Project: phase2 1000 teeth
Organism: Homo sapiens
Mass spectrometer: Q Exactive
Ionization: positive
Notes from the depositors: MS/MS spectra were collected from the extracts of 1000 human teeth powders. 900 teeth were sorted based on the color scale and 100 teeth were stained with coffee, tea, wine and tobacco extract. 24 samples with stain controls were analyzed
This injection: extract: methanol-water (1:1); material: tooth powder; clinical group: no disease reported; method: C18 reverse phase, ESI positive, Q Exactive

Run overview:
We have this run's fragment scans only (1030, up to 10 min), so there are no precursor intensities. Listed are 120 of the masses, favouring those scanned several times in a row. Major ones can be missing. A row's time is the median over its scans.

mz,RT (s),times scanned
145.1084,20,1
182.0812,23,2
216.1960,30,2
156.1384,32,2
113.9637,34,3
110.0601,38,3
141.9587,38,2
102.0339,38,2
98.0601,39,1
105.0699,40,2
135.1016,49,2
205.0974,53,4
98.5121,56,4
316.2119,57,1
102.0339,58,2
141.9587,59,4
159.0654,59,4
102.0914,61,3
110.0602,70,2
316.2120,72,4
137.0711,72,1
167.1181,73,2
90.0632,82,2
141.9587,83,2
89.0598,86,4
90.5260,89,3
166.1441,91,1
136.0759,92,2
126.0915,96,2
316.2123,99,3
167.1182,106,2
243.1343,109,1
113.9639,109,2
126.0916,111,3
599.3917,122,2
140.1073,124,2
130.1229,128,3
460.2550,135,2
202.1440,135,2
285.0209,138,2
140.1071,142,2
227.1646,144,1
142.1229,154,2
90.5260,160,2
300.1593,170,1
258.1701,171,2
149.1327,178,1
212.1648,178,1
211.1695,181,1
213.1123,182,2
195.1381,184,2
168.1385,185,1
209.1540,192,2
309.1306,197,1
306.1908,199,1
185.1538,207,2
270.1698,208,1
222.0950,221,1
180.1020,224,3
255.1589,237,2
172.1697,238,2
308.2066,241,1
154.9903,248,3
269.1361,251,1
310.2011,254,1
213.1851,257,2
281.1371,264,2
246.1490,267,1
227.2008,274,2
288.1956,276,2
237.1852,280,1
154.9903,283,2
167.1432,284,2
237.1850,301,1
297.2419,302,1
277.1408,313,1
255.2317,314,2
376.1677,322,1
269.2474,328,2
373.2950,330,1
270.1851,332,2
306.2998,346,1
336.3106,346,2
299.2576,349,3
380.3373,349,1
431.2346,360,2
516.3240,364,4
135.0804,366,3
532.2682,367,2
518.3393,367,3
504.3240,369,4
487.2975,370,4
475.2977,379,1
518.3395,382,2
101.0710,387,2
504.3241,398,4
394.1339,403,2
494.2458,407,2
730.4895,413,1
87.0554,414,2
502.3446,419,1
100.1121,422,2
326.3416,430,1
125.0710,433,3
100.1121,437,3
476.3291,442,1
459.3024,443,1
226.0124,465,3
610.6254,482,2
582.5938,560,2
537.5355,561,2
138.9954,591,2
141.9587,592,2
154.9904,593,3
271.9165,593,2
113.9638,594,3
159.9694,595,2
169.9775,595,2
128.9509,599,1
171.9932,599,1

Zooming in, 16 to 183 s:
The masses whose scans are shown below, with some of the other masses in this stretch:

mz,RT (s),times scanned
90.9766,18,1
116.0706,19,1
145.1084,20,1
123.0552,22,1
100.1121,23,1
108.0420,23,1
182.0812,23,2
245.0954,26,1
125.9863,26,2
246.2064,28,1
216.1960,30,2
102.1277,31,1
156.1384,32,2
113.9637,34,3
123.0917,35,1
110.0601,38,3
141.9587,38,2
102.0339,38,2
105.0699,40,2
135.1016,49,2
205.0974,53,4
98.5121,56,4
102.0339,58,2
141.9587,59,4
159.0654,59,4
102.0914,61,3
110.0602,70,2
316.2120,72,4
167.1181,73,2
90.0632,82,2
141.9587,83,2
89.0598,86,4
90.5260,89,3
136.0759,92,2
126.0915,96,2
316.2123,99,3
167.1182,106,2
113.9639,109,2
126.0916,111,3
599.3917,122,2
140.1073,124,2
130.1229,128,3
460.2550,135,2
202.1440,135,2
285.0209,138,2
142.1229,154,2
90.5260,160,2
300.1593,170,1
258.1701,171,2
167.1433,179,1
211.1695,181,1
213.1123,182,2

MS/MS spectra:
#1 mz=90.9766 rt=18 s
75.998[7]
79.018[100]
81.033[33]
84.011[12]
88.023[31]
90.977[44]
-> Formula: undetermined. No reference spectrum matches.

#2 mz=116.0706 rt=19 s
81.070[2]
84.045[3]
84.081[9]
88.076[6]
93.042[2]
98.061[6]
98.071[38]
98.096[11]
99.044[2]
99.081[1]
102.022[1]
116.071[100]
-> Precursor loses H2O to 98.061, CO to 88.076. Ion formula C5H10NO2+; adduct and structure open.

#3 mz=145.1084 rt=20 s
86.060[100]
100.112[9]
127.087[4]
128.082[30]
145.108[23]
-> Precursor loses NH3 to 128.082. [M+H]+ of C5H12N4O, probably 4-guanidinobutanamide, NC(=O)CCCN=C(N)N. Confidence 0.86. Likely class: Carboxylic acids and derivatives.
Chance of each structure for C5H12N4O [M+H]+: 4-guanidinobutanamide, NC(=O)CCCN=C(N)N (0.86); 4-(hydrazinylmethylideneamino)butanamide, NN=CNCCCC(N)=O (0.04); not listed (0.10)

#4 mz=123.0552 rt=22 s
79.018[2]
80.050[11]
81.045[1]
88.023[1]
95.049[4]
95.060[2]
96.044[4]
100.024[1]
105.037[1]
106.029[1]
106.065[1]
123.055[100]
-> Precursor loses NH3 to 106.029, HCN to 96.044, CO to 95.060, HNCO to 80.050. [M+H]+ of C6H6N2O; best candidate, uncertain: Nicotinamide, NC(=O)c1cccnc1. Confidence 0.65. Likely class: Pyridines and derivatives.
Chance of each structure for C6H6N2O [M+H]+: Nicotinamide, NC(=O)c1cccnc1 (0.65); Isonicotinamide, NC(=O)c1ccncc1 (0.08); not listed (0.27)

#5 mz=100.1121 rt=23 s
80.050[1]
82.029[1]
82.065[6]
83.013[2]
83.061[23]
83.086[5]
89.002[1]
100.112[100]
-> Precursor loses NH3 to 83.086. Ion formula probably C6H14N+.

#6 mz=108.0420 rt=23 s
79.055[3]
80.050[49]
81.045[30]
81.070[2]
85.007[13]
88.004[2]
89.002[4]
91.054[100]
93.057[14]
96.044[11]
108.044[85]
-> Formula: undetermined. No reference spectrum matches.

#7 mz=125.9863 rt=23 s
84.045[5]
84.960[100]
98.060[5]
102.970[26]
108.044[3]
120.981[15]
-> Probably not a sample metabolite as such: calcium adduct ion, CaC3H4NO2+. Confidence 0.65.

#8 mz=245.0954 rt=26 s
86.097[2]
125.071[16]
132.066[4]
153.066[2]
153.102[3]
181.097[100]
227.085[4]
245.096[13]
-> [M+H]+ of C10H16N2O3S; a weak lead is Cyclo(L-Pro-OMet), C[S+]([O-])CCC1NC(=O)C2CCCN2C1=O or something close to it. Confidence 0.62. Likely class: Carboxylic acids and derivatives.

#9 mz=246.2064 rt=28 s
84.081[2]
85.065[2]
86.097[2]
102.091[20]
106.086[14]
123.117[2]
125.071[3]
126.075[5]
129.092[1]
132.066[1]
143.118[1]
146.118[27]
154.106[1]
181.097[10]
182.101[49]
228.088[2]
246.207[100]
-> Ion formula C13H28NO3+; adduct and structure open. Confidence 0.98.
Chance of each structure for C13H27NO3 [M+H]+: CC1(C)CC(O)CC(C)(C)N1CCOCCO (in silico) (0.20); CC1(C)CC(OCCO)CC(C)(C)N1CCO (0.07); not listed (0.73)

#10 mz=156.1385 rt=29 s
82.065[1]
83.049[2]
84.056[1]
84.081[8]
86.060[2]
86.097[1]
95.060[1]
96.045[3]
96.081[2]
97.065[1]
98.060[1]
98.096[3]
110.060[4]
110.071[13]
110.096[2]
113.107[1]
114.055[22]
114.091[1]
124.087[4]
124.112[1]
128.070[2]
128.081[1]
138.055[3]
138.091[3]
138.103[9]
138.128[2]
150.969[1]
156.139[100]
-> Ion formula C9H18NO+; adduct and structure open. This scan alone may not settle the call.

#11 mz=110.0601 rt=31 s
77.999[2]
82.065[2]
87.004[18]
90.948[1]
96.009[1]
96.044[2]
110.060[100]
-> Precursor loses CO to 82.065. Ion formula probably C6H8NO+.

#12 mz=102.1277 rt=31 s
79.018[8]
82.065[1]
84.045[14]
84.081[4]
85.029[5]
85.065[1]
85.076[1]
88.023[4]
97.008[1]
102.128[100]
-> Ion formula probably C6H16N+.

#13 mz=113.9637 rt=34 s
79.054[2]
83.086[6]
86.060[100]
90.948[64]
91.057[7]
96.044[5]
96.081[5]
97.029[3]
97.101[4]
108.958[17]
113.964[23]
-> Formula: undetermined. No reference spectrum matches.

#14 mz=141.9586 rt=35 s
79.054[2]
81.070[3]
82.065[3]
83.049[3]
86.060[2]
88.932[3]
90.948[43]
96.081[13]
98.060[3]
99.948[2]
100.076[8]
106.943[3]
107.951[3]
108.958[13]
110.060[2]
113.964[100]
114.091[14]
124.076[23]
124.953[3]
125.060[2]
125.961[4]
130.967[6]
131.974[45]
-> Probably not a sample metabolite as such: iron adduct ion, FeC3H4NO2+. Confidence 0.97.

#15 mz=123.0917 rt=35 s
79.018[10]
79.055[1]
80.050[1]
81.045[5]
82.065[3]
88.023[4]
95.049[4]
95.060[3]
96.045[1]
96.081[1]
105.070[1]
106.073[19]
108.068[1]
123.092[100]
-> Precursor loses C2H4 to 95.060, C3H6 to 81.045. Ion formula probably C7H11N2+.

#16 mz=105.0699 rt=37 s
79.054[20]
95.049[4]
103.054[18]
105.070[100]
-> Ion formula C8H9+; adduct and structure open.

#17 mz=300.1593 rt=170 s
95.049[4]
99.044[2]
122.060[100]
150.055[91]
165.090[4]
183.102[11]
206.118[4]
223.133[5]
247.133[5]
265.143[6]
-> C18H22NO3+; most likely C18H21NO3 as [M+H]+. No structure assigned. Confidence 0.70.

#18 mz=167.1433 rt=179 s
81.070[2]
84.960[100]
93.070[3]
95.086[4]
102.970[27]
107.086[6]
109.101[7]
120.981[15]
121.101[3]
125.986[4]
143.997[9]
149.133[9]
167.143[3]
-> Ion formula C11H19O+; adduct and structure open. Much of the strong signal is not assigned to this ion.

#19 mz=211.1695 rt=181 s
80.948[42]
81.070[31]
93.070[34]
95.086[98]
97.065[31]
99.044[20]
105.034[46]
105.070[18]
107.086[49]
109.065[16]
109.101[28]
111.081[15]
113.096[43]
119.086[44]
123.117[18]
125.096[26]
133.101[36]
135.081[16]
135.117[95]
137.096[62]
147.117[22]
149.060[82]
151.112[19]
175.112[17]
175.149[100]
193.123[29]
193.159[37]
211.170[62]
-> Precursor loses H2O to 193.159, 2 H2O to 175.149. C13H23O2+; most likely C13H22O2 as [M+H]+. No structure assigned. Confidence 0.89.

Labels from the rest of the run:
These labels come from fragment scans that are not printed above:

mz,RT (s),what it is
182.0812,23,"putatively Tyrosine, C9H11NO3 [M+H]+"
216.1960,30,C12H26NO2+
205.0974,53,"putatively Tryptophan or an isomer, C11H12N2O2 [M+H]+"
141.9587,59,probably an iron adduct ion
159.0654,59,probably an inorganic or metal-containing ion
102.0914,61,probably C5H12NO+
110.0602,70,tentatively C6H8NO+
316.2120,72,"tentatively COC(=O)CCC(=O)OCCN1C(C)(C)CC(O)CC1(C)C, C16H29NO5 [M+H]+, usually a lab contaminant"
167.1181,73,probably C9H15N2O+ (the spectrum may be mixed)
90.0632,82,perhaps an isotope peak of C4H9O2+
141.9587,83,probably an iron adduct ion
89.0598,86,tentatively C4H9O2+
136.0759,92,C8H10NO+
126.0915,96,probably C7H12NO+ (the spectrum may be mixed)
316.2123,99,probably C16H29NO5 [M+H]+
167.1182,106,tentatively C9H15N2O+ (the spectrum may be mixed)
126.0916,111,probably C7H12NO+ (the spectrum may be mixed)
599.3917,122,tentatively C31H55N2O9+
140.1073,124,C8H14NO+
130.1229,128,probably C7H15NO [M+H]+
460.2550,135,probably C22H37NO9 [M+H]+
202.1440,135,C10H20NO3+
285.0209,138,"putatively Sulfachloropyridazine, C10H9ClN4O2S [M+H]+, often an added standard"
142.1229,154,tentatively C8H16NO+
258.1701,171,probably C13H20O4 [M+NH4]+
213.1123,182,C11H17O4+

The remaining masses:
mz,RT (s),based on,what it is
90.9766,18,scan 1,unknown
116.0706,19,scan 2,probably C5H10NO2+
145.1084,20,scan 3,"likely 4-guanidinobutanamide, C5H12N4O [M+H]+"
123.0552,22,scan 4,"tentatively Nicotinamide, C6H6N2O [M+H]+"
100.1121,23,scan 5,tentatively C6H14N+
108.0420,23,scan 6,unknown
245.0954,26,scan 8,"tentatively Cyclo(L-Pro-OMet) or an isomer, C10H16N2O3S [M+H]+"
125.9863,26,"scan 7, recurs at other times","probably a calcium adduct ion (perhaps background, or a peak's tail)"
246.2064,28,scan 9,C13H28NO3+
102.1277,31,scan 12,tentatively C6H16N+
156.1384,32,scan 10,probably C9H18NO+
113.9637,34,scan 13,unknown
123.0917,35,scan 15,tentatively C7H11N2+
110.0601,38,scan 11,tentatively C6H8NO+
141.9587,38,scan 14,probably an iron adduct ion
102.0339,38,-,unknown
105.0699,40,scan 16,probably C8H9+
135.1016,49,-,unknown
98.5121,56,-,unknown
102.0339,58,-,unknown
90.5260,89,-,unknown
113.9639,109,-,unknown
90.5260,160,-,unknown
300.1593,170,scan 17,probably C18H21NO3 [M+H]+
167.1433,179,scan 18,probably C11H19O+ (the spectrum may be mixed)
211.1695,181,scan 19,probably C13H22O2 [M+H]+